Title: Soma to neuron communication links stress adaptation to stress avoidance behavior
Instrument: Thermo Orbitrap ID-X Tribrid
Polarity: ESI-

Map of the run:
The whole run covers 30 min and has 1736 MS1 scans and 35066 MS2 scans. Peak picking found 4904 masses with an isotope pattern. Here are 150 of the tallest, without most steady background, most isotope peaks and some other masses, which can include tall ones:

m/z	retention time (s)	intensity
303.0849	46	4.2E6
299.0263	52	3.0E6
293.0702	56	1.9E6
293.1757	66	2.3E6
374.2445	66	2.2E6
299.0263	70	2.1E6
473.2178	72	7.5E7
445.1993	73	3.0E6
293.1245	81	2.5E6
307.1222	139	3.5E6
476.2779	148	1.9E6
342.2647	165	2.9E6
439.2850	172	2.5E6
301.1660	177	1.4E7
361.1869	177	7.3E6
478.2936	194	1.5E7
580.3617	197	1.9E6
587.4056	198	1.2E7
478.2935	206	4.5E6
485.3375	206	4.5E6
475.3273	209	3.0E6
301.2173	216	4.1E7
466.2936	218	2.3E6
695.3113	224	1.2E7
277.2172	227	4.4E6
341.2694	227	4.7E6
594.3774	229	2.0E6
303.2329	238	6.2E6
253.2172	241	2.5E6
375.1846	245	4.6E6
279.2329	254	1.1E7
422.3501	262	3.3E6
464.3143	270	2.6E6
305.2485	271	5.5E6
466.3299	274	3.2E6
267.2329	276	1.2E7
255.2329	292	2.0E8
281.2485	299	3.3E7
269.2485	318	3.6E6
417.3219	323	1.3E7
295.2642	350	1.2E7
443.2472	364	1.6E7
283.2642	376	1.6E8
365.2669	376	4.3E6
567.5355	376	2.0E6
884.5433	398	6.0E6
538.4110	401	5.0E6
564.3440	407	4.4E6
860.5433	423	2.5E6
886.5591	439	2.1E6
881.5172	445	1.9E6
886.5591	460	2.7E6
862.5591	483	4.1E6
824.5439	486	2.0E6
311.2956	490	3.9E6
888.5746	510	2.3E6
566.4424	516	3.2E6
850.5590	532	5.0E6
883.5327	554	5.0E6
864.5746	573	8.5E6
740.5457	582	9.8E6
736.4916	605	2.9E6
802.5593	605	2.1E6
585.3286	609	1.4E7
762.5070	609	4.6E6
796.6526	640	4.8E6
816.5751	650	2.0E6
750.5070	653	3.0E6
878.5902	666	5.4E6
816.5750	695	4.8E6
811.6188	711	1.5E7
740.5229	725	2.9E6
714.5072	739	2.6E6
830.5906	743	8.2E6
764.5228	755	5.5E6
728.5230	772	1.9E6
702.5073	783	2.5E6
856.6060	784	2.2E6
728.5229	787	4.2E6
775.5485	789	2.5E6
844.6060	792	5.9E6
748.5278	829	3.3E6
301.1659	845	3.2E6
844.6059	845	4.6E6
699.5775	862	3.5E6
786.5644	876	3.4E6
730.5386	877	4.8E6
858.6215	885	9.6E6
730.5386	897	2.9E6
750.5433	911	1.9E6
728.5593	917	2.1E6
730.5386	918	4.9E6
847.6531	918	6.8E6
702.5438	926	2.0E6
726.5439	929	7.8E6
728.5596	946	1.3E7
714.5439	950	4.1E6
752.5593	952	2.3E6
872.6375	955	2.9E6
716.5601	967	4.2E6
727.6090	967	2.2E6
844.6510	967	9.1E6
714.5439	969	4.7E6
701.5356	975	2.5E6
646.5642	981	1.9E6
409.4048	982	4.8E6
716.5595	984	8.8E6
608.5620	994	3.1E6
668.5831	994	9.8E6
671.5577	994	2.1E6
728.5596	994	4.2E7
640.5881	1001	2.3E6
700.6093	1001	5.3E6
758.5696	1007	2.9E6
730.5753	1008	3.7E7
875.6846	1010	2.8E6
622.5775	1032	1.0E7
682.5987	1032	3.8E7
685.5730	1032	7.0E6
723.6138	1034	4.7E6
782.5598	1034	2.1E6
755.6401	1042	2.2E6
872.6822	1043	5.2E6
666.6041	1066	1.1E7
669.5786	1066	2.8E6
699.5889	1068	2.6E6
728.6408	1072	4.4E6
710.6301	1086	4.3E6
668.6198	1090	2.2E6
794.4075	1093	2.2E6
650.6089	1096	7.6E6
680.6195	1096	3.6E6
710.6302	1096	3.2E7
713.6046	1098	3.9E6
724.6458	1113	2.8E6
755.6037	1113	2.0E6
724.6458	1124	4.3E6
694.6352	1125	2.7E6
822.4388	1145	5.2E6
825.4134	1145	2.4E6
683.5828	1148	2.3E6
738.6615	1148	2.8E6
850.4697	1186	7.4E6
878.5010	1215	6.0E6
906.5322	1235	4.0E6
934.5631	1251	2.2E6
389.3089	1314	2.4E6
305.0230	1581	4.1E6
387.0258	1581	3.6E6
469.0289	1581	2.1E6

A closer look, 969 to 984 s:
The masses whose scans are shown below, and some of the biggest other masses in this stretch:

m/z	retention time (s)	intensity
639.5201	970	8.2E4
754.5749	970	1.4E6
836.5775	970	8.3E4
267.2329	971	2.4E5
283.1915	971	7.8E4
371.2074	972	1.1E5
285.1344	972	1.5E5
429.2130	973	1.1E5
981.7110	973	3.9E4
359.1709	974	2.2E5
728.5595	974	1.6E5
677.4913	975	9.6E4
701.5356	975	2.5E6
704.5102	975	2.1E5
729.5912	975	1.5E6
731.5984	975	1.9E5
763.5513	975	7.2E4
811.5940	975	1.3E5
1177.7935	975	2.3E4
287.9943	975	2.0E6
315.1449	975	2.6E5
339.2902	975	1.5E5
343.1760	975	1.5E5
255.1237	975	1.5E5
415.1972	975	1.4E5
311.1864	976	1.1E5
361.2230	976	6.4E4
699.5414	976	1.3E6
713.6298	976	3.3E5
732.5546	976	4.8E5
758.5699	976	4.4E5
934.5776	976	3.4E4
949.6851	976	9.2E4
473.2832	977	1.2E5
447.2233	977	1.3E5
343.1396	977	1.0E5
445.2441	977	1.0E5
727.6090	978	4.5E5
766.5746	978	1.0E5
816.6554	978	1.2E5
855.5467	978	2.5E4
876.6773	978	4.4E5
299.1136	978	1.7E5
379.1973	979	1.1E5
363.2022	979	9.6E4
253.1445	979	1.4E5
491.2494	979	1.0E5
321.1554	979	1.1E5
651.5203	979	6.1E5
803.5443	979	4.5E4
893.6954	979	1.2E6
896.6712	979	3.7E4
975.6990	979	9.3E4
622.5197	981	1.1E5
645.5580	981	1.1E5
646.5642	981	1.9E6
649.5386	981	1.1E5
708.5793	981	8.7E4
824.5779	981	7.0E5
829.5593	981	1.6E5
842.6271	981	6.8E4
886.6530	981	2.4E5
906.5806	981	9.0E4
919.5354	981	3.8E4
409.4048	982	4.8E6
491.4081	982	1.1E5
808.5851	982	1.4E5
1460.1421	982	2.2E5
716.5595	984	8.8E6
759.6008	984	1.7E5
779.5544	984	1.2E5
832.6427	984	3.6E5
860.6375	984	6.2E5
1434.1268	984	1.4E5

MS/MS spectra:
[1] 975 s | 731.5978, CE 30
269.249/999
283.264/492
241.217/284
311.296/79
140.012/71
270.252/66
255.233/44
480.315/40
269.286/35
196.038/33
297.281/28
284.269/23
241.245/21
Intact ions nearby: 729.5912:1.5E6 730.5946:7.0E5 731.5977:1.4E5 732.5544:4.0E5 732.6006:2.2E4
A weak lead: PE-Cer 39:1;O2, C41H83N2O6P, [M-H]-. The selected precursor is its M+2 isotope peak.

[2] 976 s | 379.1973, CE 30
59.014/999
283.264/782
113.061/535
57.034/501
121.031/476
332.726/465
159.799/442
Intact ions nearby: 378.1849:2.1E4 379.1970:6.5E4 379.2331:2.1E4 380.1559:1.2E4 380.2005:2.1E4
Ion formula probably C17H31O9-. The spectrum may be mixed.

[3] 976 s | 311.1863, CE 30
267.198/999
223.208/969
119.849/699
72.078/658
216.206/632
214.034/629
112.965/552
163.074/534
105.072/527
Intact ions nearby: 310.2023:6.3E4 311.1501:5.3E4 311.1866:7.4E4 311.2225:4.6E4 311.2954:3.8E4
Ion formula probably C17H27O5-. The spectrum may be mixed.

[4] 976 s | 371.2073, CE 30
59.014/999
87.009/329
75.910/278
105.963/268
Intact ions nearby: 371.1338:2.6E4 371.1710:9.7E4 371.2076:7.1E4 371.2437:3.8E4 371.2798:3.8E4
Composition C19H31O7-; not identified further.
Assigned peaks: 87.009: C3H3O3-; 59.014: C2H3O2-

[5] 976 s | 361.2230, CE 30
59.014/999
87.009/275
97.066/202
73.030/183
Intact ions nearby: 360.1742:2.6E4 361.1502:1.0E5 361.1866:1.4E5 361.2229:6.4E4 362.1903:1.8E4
Composition C18H33O7-; not identified further.
Assigned peaks: 97.066: C6H9O-; 87.009: C3H3O3-; 73.030: C3H5O2-; 59.014: C2H3O2-

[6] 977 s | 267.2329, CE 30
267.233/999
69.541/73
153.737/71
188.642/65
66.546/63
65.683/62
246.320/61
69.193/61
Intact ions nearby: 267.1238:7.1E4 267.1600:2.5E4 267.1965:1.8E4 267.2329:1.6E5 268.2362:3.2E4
Composition C17H31O2-; not identified further. May be an in-source fragment.

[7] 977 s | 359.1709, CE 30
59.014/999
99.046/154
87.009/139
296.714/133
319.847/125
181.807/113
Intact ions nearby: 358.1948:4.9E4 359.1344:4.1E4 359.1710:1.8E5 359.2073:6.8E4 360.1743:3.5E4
Composition C17H27O8-; not identified further.
Assigned peaks: 99.046: C5H7O2-; 87.009: C3H3O3-; 59.014: C2H3O2-

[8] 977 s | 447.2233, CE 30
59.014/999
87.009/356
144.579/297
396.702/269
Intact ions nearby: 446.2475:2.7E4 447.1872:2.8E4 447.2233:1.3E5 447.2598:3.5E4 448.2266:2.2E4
Ion formula probably C21H35O10-.
Assigned peaks: 87.009: C3H3O3-; 59.014: C2H3O2-

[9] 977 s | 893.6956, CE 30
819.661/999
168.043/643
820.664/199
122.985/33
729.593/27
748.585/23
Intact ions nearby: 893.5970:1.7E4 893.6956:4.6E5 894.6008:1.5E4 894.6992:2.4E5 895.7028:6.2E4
A weak lead: SM 41:0;O4, C46H95N2O8P, [M+CH3COO]-.
Assigned peaks: 819.661: C45H92N2O8P- (C3H6O2 lost); 168.043: C4H11NO4P-

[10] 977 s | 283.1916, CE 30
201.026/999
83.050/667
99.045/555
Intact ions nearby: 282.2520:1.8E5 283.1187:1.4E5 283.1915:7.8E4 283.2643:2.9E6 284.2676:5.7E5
Composition C16H27O4-; not identified further. This scan alone may not settle the call. The spectrum may be mixed.
Assigned peaks: 99.045: C5H7O2-; 83.050: C5H7O-

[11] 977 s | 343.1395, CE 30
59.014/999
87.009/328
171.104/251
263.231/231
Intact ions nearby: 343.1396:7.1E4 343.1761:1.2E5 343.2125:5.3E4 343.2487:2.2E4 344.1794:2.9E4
Composition C16H23O8-; not identified further.
Assigned peaks: 171.104: C9H15O3-; 87.009: C3H3O3-; 59.014: C2H3O2-

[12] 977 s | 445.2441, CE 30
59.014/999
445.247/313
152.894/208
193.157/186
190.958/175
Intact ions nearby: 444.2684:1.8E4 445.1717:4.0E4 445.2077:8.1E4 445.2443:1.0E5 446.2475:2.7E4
Composition C22H37O9-; not identified further. This scan alone may not settle the call. The spectrum may be mixed.
Assigned peaks: 445.247: C22H37O9- precursor; 59.014: C2H3O2-

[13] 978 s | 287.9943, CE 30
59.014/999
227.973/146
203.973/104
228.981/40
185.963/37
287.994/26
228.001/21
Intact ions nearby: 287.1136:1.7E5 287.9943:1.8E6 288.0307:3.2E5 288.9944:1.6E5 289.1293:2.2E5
Mass differences fit C2H4O2 to 227.973. Ranked ion formulas (unconfirmed): C8H8N3O5P2-, score 0.61; C6H11NO8PS-, score 0.36. The first would be C8H9N3O5P2 as [M-H]-. Under C8H8N3O5P2-: fragments: 227.973 C6H4N3O3P2-, 203.973 C4H4N3O3P2-, 59.014 C2H3O2-. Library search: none.

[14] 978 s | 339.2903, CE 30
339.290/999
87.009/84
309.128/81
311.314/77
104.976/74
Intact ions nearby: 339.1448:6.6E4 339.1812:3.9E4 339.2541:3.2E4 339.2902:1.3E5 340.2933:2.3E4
Ion formula probably C21H39O3-. The spectrum may be mixed.

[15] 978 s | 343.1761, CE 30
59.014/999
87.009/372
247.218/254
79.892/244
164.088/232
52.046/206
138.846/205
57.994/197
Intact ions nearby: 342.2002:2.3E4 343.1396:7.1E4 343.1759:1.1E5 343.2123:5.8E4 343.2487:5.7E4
Ion formula probably C17H27O7-. The spectrum may be mixed.
Assigned peaks: 87.009: C3H3O3-; 59.014: C2H3O2-

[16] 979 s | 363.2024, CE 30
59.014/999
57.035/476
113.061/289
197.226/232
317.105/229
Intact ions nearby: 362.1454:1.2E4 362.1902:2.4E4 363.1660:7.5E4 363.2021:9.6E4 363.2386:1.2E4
Composition C17H31O8-; not identified further. This scan alone may not settle the call. The spectrum may be mixed.
Assigned peaks: 113.061: C6H9O2-; 59.014: C2H3O2-; 57.035: C3H5O-

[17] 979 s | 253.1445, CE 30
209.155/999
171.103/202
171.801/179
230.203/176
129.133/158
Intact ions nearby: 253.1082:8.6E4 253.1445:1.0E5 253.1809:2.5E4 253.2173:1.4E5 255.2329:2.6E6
Ion C14H21O4-, likely [M-H]- of C14H22O4; structure open. The spectrum may be mixed.
Assigned peaks: 209.155: C13H21O2- (CO2 lost); 171.103: C9H15O3- (C5H6O lost)
Ranked candidates for C14H22O4 [M-H]-: 0.26 C=C1C(=O)OC(CCCCCCCC)C1C(=O)O; 0.05 4-methyl-2-octyl-5-oxo-2H-furan-3-carboxylic acid, CCCCCCCCC1OC(=O)C(C)=C1C(=O)O; 0.69 not listed

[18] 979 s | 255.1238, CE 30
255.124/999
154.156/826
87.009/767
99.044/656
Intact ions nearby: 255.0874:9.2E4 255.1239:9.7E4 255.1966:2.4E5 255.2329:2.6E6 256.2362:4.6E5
Ion formula probably C13H19O5-. This scan alone may not settle the call. The spectrum may be mixed.
Assigned peaks: 255.124: C13H19O5- precursor; 99.044: C5H7O2-; 87.009: C3H3O3-

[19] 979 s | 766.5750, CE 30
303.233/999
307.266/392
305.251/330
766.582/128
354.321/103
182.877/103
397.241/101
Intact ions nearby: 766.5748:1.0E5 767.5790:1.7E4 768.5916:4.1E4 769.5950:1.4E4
Composition C44H81NO7P-; not identified further. This scan alone may not settle the call.

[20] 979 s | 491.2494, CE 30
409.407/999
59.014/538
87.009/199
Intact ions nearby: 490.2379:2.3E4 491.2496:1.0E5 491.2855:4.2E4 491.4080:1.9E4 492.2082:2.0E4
Ion formula probably C23H39O11-. This scan alone may not settle the call.

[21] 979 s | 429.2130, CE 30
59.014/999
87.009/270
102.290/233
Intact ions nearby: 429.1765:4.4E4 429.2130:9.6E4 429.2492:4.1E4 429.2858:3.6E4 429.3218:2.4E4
Ion formula probably C21H33O9-. The spectrum may be mixed.
Assigned peaks: 87.009: C3H3O3-; 59.014: C2H3O2-

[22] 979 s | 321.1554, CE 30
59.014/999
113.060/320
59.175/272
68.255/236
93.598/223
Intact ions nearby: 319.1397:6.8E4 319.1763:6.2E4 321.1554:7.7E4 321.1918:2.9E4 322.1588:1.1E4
Composition C14H25O8-; not identified further. This scan alone may not settle the call.
Assigned peaks: 113.060: C6H9O2-; 59.014: C2H3O2-

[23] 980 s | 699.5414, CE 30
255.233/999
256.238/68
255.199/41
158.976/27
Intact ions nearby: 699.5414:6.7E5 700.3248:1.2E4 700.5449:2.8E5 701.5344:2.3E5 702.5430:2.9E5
Ion formula probably C40H75O9-. This scan alone may not settle the call.
Assigned peaks: 255.233: C16H31O2-

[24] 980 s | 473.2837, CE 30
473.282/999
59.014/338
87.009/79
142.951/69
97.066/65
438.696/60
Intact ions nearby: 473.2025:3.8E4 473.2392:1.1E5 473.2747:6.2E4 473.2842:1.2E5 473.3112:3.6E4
Ranked ion formulas (unconfirmed): C27H41N2O3S-, score 0.49. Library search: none. The spectrum may be mixed.

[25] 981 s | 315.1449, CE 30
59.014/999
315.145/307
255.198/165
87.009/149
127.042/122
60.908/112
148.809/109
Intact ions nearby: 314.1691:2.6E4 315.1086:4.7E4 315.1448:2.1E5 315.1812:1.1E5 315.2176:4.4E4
Composition C15H23O7-; not identified further. This scan alone may not settle the call. The spectrum may be mixed.
Assigned peaks: 315.145: C15H23O7- precursor; 87.009: C3H3O3-; 59.014: C2H3O2-

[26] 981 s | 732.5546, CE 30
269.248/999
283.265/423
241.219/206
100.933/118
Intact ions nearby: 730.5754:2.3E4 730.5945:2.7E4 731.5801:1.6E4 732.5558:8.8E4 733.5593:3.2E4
Ion C40H79NO8P-, likely [M-H]- of C40H80NO8P; structure open. Class: Glycerophospholipids.
Assigned peaks: 269.248: C17H33O2-

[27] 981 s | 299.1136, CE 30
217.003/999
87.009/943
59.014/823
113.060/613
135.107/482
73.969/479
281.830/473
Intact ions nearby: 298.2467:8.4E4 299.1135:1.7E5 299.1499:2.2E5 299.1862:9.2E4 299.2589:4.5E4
Ion formula probably C14H19O7-. The spectrum may be mixed.

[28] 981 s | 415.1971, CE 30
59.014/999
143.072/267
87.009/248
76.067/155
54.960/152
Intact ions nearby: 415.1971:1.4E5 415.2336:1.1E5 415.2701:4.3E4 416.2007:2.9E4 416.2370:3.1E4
Ion formula probably C20H31O9-. The spectrum may be mixed.
Assigned peaks: 143.072: C7H11O3-; 87.009: C3H3O3-; 59.014: C2H3O2-

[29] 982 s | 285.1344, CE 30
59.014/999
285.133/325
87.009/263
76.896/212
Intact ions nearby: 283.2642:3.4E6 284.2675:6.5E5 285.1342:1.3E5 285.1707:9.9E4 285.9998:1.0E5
Ion formula probably C14H21O6-. The spectrum may be mixed.
Assigned peaks: 285.133: C14H21O6- precursor; 87.009: C3H3O3-; 59.014: C2H3O2-

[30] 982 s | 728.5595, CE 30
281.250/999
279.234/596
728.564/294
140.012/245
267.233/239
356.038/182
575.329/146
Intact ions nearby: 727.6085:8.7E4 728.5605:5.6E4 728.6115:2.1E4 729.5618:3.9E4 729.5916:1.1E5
Composition C41H79NO7P-; not identified further.

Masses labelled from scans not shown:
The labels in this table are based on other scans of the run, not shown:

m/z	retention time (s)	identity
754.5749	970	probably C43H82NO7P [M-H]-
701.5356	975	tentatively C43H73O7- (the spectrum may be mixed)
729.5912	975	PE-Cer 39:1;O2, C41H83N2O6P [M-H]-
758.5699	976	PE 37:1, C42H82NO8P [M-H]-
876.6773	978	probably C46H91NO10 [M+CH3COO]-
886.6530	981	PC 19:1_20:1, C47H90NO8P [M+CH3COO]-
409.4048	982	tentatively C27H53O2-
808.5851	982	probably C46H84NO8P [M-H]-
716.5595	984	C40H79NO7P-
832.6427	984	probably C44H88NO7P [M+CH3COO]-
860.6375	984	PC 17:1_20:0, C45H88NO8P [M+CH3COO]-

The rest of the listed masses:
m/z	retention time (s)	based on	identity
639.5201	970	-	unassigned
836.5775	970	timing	probably [M-H+CH3COONa]- of the molecule that gives 754.5749 (C43H82NO7P)
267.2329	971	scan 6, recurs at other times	probably C17H31O2- (perhaps background, or a peak's tail)
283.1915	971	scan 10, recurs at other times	probably C16H27O4- (the spectrum may be mixed) (perhaps background, or a peak's tail)
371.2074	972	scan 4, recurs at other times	C19H31O7- (perhaps background, or a peak's tail)
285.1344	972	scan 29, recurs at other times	tentatively C14H21O6- (the spectrum may be mixed) (perhaps background, or a peak's tail)
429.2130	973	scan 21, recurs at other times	tentatively C21H33O9- (the spectrum may be mixed) (perhaps background, or a peak's tail)
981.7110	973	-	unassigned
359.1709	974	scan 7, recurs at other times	C17H27O8- (perhaps background, or a peak's tail)
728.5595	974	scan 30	probably C41H79NO7P-
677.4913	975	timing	probably [M+Cl]- of the molecule that gives 701.5356 (tentatively C41H70O5)
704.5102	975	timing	probably [M+NO3]- of the molecule that gives 701.5356 (tentatively C41H70O5)
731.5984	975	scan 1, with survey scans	probably an isotope peak of 729.5912
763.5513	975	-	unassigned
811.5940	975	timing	probably [M-H+CH3COONa]- of the molecule that gives 729.5912 (PE-Cer 39:1;O2)
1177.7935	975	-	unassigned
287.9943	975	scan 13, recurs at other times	unassigned (perhaps background, or a peak's tail)
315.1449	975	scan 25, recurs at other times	probably C15H23O7- (the spectrum may be mixed) (perhaps background, or a peak's tail)
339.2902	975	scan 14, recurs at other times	tentatively C21H39O3- (the spectrum may be mixed) (perhaps background, or a peak's tail)
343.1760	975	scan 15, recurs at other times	tentatively C17H27O7- (the spectrum may be mixed) (perhaps background, or a peak's tail)
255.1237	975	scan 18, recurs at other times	tentatively C13H19O5- (the spectrum may be mixed) (perhaps background, or a peak's tail)
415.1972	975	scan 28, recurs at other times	tentatively C20H31O9- (the spectrum may be mixed) (perhaps background, or a peak's tail)
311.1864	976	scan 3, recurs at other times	tentatively C17H27O5- (the spectrum may be mixed) (perhaps background, or a peak's tail)
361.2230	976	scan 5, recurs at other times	C18H33O7- (perhaps background, or a peak's tail)
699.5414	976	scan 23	tentatively C40H75O9-
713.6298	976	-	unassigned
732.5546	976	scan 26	probably C40H80NO8P [M-H]-
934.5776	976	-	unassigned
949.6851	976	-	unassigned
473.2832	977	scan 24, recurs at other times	unassigned (perhaps background, or a peak's tail)
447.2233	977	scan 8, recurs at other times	tentatively C21H35O10- (perhaps background, or a peak's tail)
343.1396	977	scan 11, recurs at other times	C16H23O8- (perhaps background, or a peak's tail)
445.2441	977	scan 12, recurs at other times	probably C22H37O9- (the spectrum may be mixed) (perhaps background, or a peak's tail)
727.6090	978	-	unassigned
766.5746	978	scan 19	probably C44H81NO7P-
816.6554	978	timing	probably [M-H]- of the molecule that gives 876.6773 (C46H91NO10)
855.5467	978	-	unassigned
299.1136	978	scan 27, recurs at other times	tentatively C14H19O7- (the spectrum may be mixed) (perhaps background, or a peak's tail)
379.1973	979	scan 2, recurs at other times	tentatively C17H31O9- (the spectrum may be mixed) (perhaps background, or a peak's tail)
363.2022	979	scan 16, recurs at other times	probably C17H31O8- (the spectrum may be mixed) (perhaps background, or a peak's tail)
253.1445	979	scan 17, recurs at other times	probably C14H22O4 [M-H]- (the spectrum may be mixed) (perhaps background, or a peak's tail)
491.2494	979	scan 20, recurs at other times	tentatively C23H39O11- (perhaps background, or a peak's tail)
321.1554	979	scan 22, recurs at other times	probably C14H25O8- (perhaps background, or a peak's tail)
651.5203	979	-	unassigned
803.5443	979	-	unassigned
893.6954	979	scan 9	tentatively SM 41:0;O4, C46H95N2O8P [M+CH3COO]-
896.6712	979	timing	probably [M+NO3]- of the molecule that gives 893.6954 (tentatively SM 41:0;O4)
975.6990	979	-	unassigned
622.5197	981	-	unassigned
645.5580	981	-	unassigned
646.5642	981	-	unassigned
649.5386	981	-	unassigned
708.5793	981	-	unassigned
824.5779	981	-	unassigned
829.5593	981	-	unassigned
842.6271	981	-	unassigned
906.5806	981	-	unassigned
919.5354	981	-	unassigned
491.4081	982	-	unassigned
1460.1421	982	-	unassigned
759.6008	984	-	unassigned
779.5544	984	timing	probably [M+NO3]- of the molecule that gives 716.5595 (C40H80NO7P)
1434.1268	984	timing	probably [2M-H]- of the molecule that gives 716.5595 (C40H80NO7P)

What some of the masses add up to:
- At 970 s, 2 masses probably come from one molecule, C43H82NO7P: 754.5749 [M-H]- and 836.5775 [M-H+CH3COONa]-.
- At 975 s, 2 masses probably come from one molecule, PE-Cer 39:1;O2 (C41H83N2O6P): 729.5912 [M-H]- and 811.5940 [M-H+CH3COONa]-.
- At 975 s, 3 masses probably come from one molecule, C41H70O5: 701.5356 [M+CH3COO]-, 677.4913 [M+Cl]- and 704.5102 [M+NO3]-.
- At 978 s, 2 masses probably come from one molecule, C46H91NO10: 876.6773 [M+CH3COO]- and 816.6554 [M-H]-.
- At 979 s, 2 masses probably come from one molecule, tentatively SM 41:0;O4 (C46H95N2O8P): 893.6954 [M+CH3COO]- and 896.6712 [M+NO3]-.
- At 984 s, 3 masses probably come from one molecule, C40H80NO7P: 716.5595 [M-H]-, 779.5544 [M+NO3]- and 1434.1268 [2M-H]-.